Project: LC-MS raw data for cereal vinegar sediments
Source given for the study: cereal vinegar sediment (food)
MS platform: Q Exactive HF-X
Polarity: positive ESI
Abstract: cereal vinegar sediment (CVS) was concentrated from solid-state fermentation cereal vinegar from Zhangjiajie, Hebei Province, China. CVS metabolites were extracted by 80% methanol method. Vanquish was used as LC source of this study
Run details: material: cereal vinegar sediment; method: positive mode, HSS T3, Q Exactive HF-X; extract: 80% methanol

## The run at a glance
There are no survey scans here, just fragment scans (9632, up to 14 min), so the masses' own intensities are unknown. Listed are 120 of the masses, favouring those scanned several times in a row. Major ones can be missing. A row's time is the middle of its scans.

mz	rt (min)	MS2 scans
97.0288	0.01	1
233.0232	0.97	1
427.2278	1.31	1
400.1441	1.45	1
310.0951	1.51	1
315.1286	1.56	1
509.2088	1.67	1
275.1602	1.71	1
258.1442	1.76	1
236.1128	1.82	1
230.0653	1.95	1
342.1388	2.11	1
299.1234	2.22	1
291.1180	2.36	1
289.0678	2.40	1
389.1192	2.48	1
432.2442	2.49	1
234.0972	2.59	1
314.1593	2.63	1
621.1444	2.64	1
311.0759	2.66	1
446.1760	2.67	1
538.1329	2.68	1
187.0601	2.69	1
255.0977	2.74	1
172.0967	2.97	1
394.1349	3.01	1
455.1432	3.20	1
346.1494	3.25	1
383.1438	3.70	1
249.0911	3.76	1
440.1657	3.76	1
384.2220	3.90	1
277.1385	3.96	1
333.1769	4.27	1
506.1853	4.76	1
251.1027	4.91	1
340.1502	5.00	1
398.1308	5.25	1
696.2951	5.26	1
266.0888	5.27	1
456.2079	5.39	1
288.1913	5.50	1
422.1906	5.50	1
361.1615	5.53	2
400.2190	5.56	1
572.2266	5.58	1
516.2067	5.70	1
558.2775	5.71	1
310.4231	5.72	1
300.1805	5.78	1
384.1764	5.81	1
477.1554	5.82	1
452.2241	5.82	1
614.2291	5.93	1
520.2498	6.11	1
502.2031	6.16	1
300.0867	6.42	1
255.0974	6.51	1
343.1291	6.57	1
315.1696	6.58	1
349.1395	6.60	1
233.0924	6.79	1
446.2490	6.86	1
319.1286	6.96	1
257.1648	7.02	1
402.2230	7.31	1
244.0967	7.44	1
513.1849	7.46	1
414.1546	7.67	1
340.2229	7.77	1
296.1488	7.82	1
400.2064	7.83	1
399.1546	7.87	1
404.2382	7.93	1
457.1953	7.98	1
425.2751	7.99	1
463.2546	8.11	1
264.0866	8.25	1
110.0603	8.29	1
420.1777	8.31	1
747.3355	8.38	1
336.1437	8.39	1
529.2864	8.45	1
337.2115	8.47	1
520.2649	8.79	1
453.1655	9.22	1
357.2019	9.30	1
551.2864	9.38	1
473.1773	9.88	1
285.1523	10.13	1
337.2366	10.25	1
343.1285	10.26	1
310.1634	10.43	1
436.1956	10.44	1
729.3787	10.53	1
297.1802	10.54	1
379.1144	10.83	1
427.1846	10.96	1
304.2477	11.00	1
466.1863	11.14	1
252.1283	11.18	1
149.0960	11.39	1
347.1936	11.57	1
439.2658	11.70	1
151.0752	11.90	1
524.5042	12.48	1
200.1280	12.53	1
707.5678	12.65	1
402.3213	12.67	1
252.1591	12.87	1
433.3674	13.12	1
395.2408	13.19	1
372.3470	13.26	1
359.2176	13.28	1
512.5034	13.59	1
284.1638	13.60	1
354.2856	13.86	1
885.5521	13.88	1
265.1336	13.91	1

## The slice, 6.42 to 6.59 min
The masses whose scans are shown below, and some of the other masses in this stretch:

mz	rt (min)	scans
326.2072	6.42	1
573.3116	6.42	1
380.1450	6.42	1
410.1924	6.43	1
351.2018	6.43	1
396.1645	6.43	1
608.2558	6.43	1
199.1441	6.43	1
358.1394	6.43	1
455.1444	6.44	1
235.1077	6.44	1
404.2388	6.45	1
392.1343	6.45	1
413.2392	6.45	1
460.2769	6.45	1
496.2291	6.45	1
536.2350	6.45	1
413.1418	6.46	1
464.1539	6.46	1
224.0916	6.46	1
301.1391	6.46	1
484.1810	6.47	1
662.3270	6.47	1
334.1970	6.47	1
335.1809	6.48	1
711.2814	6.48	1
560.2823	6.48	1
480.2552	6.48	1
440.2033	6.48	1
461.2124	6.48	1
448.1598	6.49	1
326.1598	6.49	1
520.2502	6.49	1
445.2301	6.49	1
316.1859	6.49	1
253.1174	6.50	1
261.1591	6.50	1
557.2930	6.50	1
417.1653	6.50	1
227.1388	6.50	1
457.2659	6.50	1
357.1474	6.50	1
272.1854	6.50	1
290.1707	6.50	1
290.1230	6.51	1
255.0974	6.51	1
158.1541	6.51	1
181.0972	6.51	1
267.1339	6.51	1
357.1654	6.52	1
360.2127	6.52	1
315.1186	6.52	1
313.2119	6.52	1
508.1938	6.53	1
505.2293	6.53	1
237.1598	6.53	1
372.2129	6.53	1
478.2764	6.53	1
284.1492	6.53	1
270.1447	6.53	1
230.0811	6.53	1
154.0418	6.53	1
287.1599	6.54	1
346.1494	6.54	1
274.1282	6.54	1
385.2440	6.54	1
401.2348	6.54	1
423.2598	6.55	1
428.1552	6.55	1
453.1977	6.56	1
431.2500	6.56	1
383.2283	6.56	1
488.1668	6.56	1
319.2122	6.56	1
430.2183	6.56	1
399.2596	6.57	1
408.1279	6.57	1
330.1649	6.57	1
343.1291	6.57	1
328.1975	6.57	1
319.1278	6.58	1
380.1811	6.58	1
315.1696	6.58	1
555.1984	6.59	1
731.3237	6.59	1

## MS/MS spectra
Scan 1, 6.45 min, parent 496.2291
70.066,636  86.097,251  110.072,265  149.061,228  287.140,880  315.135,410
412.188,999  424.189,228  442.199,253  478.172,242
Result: Losses from the precursor: 3 H2O to 442.199. Small ions: 110.072 C5H8N3+, 86.097 C5H12N+, 70.066 C4H8N+. Often a marker: 110.072 (histidine immonium), 86.097 (leucine or isoleucine immonium), 70.066 (proline immonium); isomers are possible.

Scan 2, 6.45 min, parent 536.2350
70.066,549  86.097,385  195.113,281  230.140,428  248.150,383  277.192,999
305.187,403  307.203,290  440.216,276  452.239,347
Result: Small ions: 86.097 C5H12N+, 70.066 C4H8N+. Often a marker: 86.097 (leucine or isoleucine immonium), 70.066 (proline immonium); isomers are possible.

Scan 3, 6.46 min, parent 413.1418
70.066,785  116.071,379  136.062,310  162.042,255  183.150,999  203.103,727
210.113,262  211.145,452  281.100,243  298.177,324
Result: Best ion formula, uncertain: C15H21N6O8+.
Peak assignments:
70.066: C4H8N+
116.071: C5H10NO2+
136.062: C5H6N5+
162.042: C6H4N5O+
203.103: C8H15N2O4+
210.113: C11H16NO3+
211.145: C11H19N2O2+

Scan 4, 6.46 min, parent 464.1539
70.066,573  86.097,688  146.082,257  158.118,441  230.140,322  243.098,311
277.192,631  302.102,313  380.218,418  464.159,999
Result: Losses from the precursor: C6H10O5 to 302.102. Small ions: 158.118 C8H16NO2+, 146.082 C6H12NO3+, 86.097 C5H12N+, 70.066 C4H8N+. Often a marker: 86.097 (leucine or isoleucine immonium), 70.066 (proline immonium); isomers are possible.

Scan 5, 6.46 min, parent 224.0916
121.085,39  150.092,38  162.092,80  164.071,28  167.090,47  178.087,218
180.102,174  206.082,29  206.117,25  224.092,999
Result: Likely formula C11H13NO4 ([M+H]+, ion C11H14NO4+).
Peak assignments:
150.092: C9H12NO+ (loss of C2H2O3)
162.092: C10H12NO+ (loss of CH2O3)
164.071: C9H10NO2+ (loss of C2H4O2)
178.087: C10H12NO2+ (loss of CH2O2)
180.102: C10H14NO2+ (loss of CO2)
206.082: C11H12NO3+ (loss of H2O)
224.092: precursor

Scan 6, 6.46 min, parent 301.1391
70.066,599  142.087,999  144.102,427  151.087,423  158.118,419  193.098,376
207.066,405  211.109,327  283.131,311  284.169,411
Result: Best ion formula, uncertain: C13H21N2O6+.
Peak assignments:
70.066: C4H8N+
142.087: C7H12NO2+
144.102: C7H14NO2+
151.087: C8H11N2O+
158.118: C8H16NO2+
193.098: C10H13N2O2+
207.066: C11H11O4+
211.109: C10H15N2O3+ (loss of C3H6O3)
283.131: C13H19N2O5+ (loss of H2O)

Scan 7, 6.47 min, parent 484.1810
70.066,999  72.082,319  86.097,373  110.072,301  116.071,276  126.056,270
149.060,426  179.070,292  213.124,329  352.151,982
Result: Best ion formula, uncertain: C22H30NO11+.
Peak assignments:
70.066: C4H8N+
72.082: C4H10N+
86.097: C5H12N+
116.071: C5H10NO2+
126.056: C6H8NO2+
149.060: C9H9O2+
179.070: C10H11O3+

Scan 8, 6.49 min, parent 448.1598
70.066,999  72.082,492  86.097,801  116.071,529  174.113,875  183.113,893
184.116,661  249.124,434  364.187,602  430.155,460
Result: Small ions: 174.113 C8H16NO3+, 116.071 C5H10NO2+, 86.097 C5H12N+, 72.082 C4H10N+, 70.066 C4H8N+. Often a marker: 86.097 (leucine or isoleucine immonium), 70.066 (proline immonium); isomers are possible.

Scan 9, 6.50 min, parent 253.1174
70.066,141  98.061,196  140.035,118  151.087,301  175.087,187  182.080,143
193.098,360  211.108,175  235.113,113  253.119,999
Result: Best ion formula, uncertain: C12H17N2O4+. A better scan would help confirm this.
Peak assignments:
70.066: C4H8N+
98.061: C5H8NO+
140.035: C6H6NO3+
151.087: C8H11N2O+
175.087: C10H11N2O+ (loss of C2H6O3)
193.098: C10H13N2O2+ (loss of C2H4O2)
211.108: C10H15N2O3+ (loss of C2H2O)
253.119: precursor

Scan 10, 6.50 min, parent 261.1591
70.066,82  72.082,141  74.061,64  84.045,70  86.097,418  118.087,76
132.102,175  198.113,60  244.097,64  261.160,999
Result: Tentative formulas, best first: C15H21N2O2+, score 0.28. Small ions: 132.102 C6H14NO2+, 118.087 C5H12NO2+, 86.097 C5H12N+, 84.045 C4H6NO+, 74.061 C3H8NO+, 72.082 C4H10N+, 70.066 C4H8N+. Often a marker: 86.097 (leucine or isoleucine immonium), 84.045 (glutamate or glutamine fragment), 70.066 (proline immonium); isomers are possible.

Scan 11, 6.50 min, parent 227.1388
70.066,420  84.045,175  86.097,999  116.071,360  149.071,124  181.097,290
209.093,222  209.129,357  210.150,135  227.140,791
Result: Composition C11H19N2O3+; not identified further.
Peak assignments:
70.066: C4H8N+
84.045: C4H6NO+
86.097: C5H12N+
116.071: C5H10NO2+
149.071: C8H9N2O+
181.097: C9H13N2O2+ (loss of C2H6O)
209.129: C11H17N2O2+ (loss of H2O)
227.140: precursor

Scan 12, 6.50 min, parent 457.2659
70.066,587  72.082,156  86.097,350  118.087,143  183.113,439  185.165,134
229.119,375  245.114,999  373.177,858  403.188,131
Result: Likely formula C21H36N4O7 ([M+H]+, ion C21H37N4O7+).
Peak assignments:
70.066: C4H8N+
72.082: C4H10N+
86.097: C5H12N+
118.087: C5H12NO2+
183.113: C9H15N2O2+
185.165: C10H21N2O+
229.119: C10H17N2O4+
245.114: C10H17N2O5+

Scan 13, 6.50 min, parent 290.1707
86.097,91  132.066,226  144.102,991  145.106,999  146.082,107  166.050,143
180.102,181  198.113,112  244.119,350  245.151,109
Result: Best ion formula, uncertain: C12H24N3O5+. This spectrum alone may not be enough to confirm it.
Peak assignments:
86.097: C5H12N+
132.066: C5H10NO3+
144.102: C7H14NO2+
146.082: C6H12NO3+
180.102: C10H14NO2+
198.113: C10H16NO3+ (loss of C2H8N2O2)
244.119: C11H18NO5+ (loss of CH6N2)
245.151: C11H21N2O4+ (loss of CH3NO)

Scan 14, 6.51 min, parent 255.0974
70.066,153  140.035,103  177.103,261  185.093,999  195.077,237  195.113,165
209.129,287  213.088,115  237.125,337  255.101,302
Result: Best ion formula, uncertain: C11H15N2O5+. Another ion of the same compound would help confirm this.
Peak assignments:
70.066: C4H8N+
140.035: C6H6NO3+
177.103: C10H13N2O+ (loss of CH2O4)
185.093: C8H13N2O3+ (loss of C3H2O2)
195.077: C9H11N2O3+ (loss of C2H4O2)
213.088: C9H13N2O4+ (loss of C2H2O)
255.101: precursor

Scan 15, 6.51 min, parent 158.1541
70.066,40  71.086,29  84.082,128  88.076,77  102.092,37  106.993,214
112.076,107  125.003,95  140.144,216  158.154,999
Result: Likely formula C9H19NO ([M+H]+, ion C9H20NO+).
Peak assignments:
70.066: C4H8N+ (loss of C5H12O)
71.086: C5H11+ (loss of C4H9NO)
84.082: C5H10N+ (loss of C4H10O)
88.076: C4H10NO+ (loss of C5H10)
102.092: C5H12NO+ (loss of C4H8)
140.144: C9H18N+ (loss of H2O)
158.154: precursor

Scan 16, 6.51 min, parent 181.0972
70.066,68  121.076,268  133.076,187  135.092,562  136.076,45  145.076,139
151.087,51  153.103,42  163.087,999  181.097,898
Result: Composition C9H13N2O2+; not identified further.
Peak assignments:
70.066: C4H8N+
121.076: C7H9N2+ (loss of C2H4O2)
133.076: C8H9N2+ (loss of CH4O2)
135.092: C8H11N2+ (loss of CH2O2)
136.076: C8H10NO+ (loss of CH3NO)
145.076: C9H9N2+ (loss of 2 H2O)
151.087: C8H11N2O+ (loss of CH2O)
153.103: C8H13N2O+ (loss of CO)
163.087: C9H11N2O+ (loss of H2O)
181.097: precursor

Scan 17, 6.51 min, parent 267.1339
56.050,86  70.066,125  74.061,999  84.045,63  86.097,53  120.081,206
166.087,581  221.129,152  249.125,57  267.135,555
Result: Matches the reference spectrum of H-Thr-Phe-OH. Formula C13H18N2O4, ion [M+H]+, structure CC(O)C(N)C(=O)NC(Cc1ccccc1)C(=O)O.
Peak assignments:
56.050: C3H6N+
70.066: C4H8N+
74.061: C3H8NO+
84.045: C4H6NO+
86.097: C5H12N+
120.081: C8H10N+ phenylalanine immonium
166.087: C9H12NO2+ from *NC(Cc1ccccc1)C(=O)O
221.129: C12H17N2O2+ (loss of CH2O2)
249.125: C13H17N2O3+ (loss of H2O)
267.135: precursor

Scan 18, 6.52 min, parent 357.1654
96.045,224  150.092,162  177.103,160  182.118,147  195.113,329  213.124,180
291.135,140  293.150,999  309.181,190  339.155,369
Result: Composition C16H25N2O7+; not identified further.
Peak assignments:
96.045: C5H6NO+
150.092: C9H12NO+
177.103: C10H13N2O+
182.118: C10H16NO2+
195.113: C10H15N2O2+
213.124: C10H17N2O3+
291.135: C15H19N2O4+
293.150: C15H21N2O4+ (loss of CH2O2 + H2O)

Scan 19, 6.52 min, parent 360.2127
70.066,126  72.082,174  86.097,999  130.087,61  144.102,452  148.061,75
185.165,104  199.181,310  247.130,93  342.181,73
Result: Likely formula C16H29N3O6 ([M+H]+, ion C16H30N3O6+).
Peak assignments:
70.066: C4H8N+
72.082: C4H10N+
86.097: C5H12N+
130.087: C6H12NO2+
144.102: C7H14NO2+
148.061: C5H10NO4+
185.165: C10H21N2O+
199.181: C11H23N2O+
247.130: C10H19N2O5+
Possible structures for C16H29N3O6 [M+H]+ (probability):
Leu-Val-Glu, CC(C)CC(N)C(=O)NC(C(=O)NC(CCC(=O)O)C(=O)O)C(C)C 0.06
Ile-Ile-Asp, CCC(C)C(N)C(=O)NC(C(=O)NC(CC(=O)O)C(=O)O)C(C)CC 0.06
Leu-Leu-Asp, CC(C)CC(N)C(=O)NC(CC(C)C)C(=O)NC(CC(=O)O)C(=O)O 0.06
Leu-Ile-Asp, CCC(C)C(NC(=O)C(N)CC(C)C)C(=O)NC(CC(=O)O)C(=O)O 0.04
none of these 0.78

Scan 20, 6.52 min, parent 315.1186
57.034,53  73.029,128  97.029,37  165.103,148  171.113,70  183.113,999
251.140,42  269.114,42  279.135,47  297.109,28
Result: Likely formula C13H18N2O7 ([M+H]+, ion C13H19N2O7+).
Peak assignments:
57.034: C3H5O+
73.029: C3H5O2+
165.103: C9H13N2O+
171.113: C8H15N2O2+
183.113: C9H15N2O2+
269.114: C12H17N2O5+ (loss of CH2O2)
Possible structures for C13H18N2O7 [M+H]+ (probability):
2-(4-ethoxy-2-nitroanilino)oxane-3,4,5-triol, CCOc1ccc(NC2OCC(O)C(O)C2O)c([N+](=O)[O-])c1 0.28
none of these 0.72

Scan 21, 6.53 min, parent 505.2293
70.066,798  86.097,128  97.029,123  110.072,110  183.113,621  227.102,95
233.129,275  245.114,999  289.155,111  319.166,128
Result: Likely formula C24H32N4O8 ([M+H]+, ion C24H33N4O8+). Likely class: Polypeptides.
Peak assignments:
70.066: C4H8N+
86.097: C5H12N+
97.029: C5H5O2+
110.072: C5H8N3+
183.113: C9H15N2O2+
233.129: C13H17N2O2+
245.114: C10H17N2O5+
289.155: C16H21N2O3+
319.166: C17H23N2O4+
Possible structures for C24H32N4O8 [M+H]+ (probability):
O=C(O)CCC(NC(=O)C1CCCN1C(=O)C(Cc1ccc(O)cc1)NC(=O)C1CCCN1)C(=O)O (in silico) 0.16
none of these 0.84

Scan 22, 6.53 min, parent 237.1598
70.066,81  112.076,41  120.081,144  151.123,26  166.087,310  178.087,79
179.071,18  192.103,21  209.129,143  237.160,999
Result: Composition C13H21N2O2+; not identified further.
Peak assignments:
70.066: C4H8N+
112.076: C6H10NO+
120.081: C8H10N+
151.123: C9H15N2+ (loss of C4H6O2)
166.087: C9H12NO2+ (loss of C4H9N)
178.087: C10H12NO2+ (loss of C3H9N)
192.103: C11H14NO2+ (loss of C2H7N)
209.129: C11H17N2O2+ (loss of C2H4)
237.160: precursor

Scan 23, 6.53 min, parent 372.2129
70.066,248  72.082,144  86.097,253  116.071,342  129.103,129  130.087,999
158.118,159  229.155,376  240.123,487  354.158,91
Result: Likely formula C17H29N3O6 ([M+H]+, ion C17H30N3O6+).
Peak assignments:
70.066: C4H8N+
72.082: C4H10N+
86.097: C5H12N+
116.071: C5H10NO2+
129.103: C6H13N2O+
130.087: C6H12NO2+
158.118: C8H16NO2+
229.155: C11H21N2O3+
240.123: C12H18NO4+

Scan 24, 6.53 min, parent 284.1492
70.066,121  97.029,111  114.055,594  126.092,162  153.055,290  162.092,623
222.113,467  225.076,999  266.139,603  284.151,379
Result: Composition C14H22NO5+; not identified further.
Peak assignments:
70.066: C4H8N+
97.029: C5H5O2+
114.055: C5H8NO2+
126.092: C7H12NO+
153.055: C8H9O3+
162.092: C10H12NO+
222.113: C12H16NO3+ (loss of C2H6O2)
225.076: C11H13O5+ (loss of C3H9N)
266.139: C14H20NO4+ (loss of H2O)
284.151: precursor

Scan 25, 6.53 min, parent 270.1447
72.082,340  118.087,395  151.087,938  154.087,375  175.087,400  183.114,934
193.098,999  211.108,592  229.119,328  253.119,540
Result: Composition C12H20N3O4+; not identified further.
Peak assignments:
72.082: C4H10N+
118.087: C5H12NO2+
151.087: C8H11N2O+
154.087: C8H12NO2+
175.087: C10H11N2O+
183.114: C9H15N2O2+ (loss of C3H5NO2)
193.098: C10H13N2O2+ (loss of C2H7NO2)
211.108: C10H15N2O3+ (loss of C2H5NO)
229.119: C10H17N2O4+ (loss of C2H3N)
253.119: C12H17N2O4+ (loss of NH3)

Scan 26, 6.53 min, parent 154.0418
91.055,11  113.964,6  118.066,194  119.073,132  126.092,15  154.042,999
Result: Composition C8H9ClN+; not identified further.
Peak assignments:
91.055: C7H7+ (loss of CH2ClN)
118.066: C8H8N+ (loss of HCl)
119.073: C8H9N+•
154.042: precursor
Possible structures for C8H8ClN [M+H]+ (probability):
5-chloro-2,3-dihydro-1H-indole, Clc1ccc2c(c1)CCN2 0.12
4-chloro-2,3-dihydro-1H-indole, Clc1cccc2c1CCN2 0.08
7-chloro-2,3-dihydro-1H-indole, Clc1cccc2c1NCC2 0.07
6-chloro-2,3-dihydro-1H-indole, Clc1ccc2c(c1)NCC2 0.03
none of these 0.70

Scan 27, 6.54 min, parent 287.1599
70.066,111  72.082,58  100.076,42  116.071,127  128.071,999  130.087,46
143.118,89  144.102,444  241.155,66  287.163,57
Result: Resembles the [M+H]+ spectrum of Pro-ile (CCC(C)C(NC(=O)C1CCCN1)C(=O)O, m/z 229.1547); the precursor differs by +C2H2O2. Likely C13H22N2O5, observed as [M+H]+. Treat the relationship as a lead only.
Peak assignments:
70.066: C4H8N+
72.082: C4H10N+
116.071: C5H10NO2+
128.071: C6H10NO2+
130.087: C6H12NO2+
144.102: C7H14NO2+
241.155: C12H21N2O3+ (loss of CH2O2)
287.163: precursor

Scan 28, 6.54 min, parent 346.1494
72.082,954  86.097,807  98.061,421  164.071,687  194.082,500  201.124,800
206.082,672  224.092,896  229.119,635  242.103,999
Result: Best ion formula, uncertain: C15H24NO8+.
Peak assignments:
72.082: C4H10N+
86.097: C5H12N+
98.061: C5H8NO+
164.071: C9H10NO2+
194.082: C10H12NO3+
224.092: C11H14NO4+
242.103: C11H16NO5+

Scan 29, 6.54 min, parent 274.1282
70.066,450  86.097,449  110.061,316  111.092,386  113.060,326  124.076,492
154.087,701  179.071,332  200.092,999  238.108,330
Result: Composition C12H20NO6+; not identified further.
Peak assignments:
70.066: C4H8N+
86.097: C5H12N+
110.061: C6H8NO+
113.060: C6H9O2+
124.076: C7H10NO+
154.087: C8H12NO2+
179.071: C10H11O3+
200.092: C9H14NO4+ (loss of C3H6O2)
238.108: C12H16NO4+ (loss of 2 H2O)

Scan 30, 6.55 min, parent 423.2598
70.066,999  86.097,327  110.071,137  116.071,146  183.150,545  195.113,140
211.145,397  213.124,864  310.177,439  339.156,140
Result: Likely formula C21H34N4O5 ([M+H]+, ion C21H35N4O5+). Likely class: Polypeptides.
Peak assignments:
70.066: C4H8N+
86.097: C5H12N+
110.071: C5H8N3+
116.071: C5H10NO2+
183.150: C10H19N2O+
195.113: C10H15N2O2+
211.145: C11H19N2O2+
213.124: C10H17N2O3+
310.177: C15H24N3O4+
Possible structures for C21H34N4O5 [M+H]+ (probability):
CC(C)CC(N)C(=O)N1CCCC1C(=O)N1CCCC1C(=O)N1CCCC1C(=O)O (in silico) 0.12
CCC(C)C(N)C(=O)N1CCCC1C(=O)N1CCCC1C(=O)N1CCCC1C(=O)O (in silico) 0.09
none of these 0.79

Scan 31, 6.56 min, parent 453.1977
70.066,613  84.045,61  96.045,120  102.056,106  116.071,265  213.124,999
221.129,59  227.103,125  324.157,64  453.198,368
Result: Composition C20H29N4O8+; not identified further. Likely class: Polypeptides.
Peak assignments:
70.066: C4H8N+
84.045: C4H6NO+
96.045: C5H6NO+
102.056: C4H8NO2+
116.071: C5H10NO2+
213.124: C10H17N2O3+
221.129: C12H17N2O2+
227.103: C10H15N2O4+
324.157: C15H22N3O5+
453.198: precursor
Possible structures for C20H30N4O9 [M+H-H2O]+ (probability):
NC(CCC(=O)O)C(=O)NC(CCC(=O)O)C(=O)N1CCCC1C(=O)N1CCCC1C(=O)O (in silico) 0.21
none of these 0.79

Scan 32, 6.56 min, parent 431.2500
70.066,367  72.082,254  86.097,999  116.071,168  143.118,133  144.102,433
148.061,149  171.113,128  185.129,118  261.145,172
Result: Likely formula C19H34N4O7 ([M+H]+, ion C19H35N4O7+). Likely class: Polypeptides.
Peak assignments:
70.066: C4H8N+
72.082: C4H10N+
86.097: C5H12N+
116.071: C5H10NO2+
143.118: C7H15N2O+
144.102: C7H14NO2+
148.061: C5H10NO4+
171.113: C8H15N2O2+
185.129: C9H17N2O2+
261.145: C11H21N2O5+

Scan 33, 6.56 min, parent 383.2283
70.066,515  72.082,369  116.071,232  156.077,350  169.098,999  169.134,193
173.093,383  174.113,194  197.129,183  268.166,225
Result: Likely formula C18H30N4O5 ([M+H]+, ion C18H31N4O5+).
Peak assignments:
70.066: C4H8N+
72.082: C4H10N+
116.071: C5H10NO2+
156.077: C6H10N3O2+
169.098: C8H13N2O2+
169.134: C9H17N2O+
173.093: C7H13N2O3+
174.113: C8H16NO3+
197.129: C10H17N2O2+
268.166: C13H22N3O3+

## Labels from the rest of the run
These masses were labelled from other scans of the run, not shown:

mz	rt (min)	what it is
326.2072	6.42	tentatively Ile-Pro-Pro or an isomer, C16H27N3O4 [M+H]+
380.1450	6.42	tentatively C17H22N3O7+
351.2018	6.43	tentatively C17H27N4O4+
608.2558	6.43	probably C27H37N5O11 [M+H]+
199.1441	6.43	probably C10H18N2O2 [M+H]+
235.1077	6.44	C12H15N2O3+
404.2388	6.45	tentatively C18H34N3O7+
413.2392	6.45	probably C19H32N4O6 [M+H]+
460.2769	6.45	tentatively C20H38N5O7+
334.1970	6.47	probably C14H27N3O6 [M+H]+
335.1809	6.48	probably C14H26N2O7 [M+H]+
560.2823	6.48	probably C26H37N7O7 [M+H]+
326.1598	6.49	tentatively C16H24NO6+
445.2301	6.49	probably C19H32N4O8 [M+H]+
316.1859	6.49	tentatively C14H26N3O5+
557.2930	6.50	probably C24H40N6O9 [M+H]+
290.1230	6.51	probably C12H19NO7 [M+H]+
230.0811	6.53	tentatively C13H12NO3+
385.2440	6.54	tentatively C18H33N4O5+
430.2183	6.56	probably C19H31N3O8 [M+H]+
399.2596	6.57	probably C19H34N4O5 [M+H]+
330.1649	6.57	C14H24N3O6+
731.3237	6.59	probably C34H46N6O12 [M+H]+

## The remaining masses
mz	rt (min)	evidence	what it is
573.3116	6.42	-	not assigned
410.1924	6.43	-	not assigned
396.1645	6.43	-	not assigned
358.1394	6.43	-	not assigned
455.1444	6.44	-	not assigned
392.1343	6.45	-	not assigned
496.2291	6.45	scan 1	not assigned
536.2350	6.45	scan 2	not assigned
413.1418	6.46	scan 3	tentatively C15H21N6O8+
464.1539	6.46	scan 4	not assigned
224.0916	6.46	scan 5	probably C11H13NO4 [M+H]+
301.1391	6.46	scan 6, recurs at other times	tentatively C13H21N2O6+ (perhaps background, or a peak's tail)
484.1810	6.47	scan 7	tentatively C22H30NO11+
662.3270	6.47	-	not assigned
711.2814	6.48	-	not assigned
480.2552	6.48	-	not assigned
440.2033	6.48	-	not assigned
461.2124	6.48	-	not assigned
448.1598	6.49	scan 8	not assigned
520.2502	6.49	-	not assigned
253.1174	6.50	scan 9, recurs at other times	tentatively C12H17N2O4+ (perhaps background, or a peak's tail)
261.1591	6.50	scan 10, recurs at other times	not assigned (perhaps background, or a peak's tail)
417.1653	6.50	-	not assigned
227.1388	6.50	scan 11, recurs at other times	C11H19N2O3+ (perhaps background, or a peak's tail)
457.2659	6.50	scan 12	probably C21H36N4O7 [M+H]+
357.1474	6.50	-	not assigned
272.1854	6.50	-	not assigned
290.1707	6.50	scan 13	tentatively C12H24N3O5+
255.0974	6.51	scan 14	tentatively C11H15N2O5+
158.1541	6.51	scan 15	probably C9H19NO [M+H]+
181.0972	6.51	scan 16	C9H13N2O2+
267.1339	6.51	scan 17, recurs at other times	putatively H-Thr-Phe-OH, C13H18N2O4 [M+H]+ (perhaps background, or a peak's tail)
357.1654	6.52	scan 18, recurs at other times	C16H25N2O7+ (perhaps background, or a peak's tail)
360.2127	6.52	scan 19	probably C16H29N3O6 [M+H]+
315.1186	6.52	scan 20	probably C13H18N2O7 [M+H]+
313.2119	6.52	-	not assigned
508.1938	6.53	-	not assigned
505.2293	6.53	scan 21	probably C24H32N4O8 [M+H]+
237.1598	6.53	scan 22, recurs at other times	C13H21N2O2+ (perhaps background, or a peak's tail)
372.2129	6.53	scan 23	probably C17H29N3O6 [M+H]+
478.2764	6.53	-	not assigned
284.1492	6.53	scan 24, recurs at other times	C14H22NO5+ (perhaps background, or a peak's tail)
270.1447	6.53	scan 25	C12H20N3O4+
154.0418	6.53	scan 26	C8H9ClN+
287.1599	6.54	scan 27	probably C13H22N2O5 [M+H]+
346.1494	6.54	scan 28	tentatively C15H24NO8+
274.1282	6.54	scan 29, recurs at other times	C12H20NO6+ (perhaps background, or a peak's tail)
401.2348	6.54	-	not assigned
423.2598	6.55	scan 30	probably C21H34N4O5 [M+H]+
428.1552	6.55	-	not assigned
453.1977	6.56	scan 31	C20H29N4O8+
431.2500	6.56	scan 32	probably C19H34N4O7 [M+H]+
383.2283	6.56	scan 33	probably C18H30N4O5 [M+H]+
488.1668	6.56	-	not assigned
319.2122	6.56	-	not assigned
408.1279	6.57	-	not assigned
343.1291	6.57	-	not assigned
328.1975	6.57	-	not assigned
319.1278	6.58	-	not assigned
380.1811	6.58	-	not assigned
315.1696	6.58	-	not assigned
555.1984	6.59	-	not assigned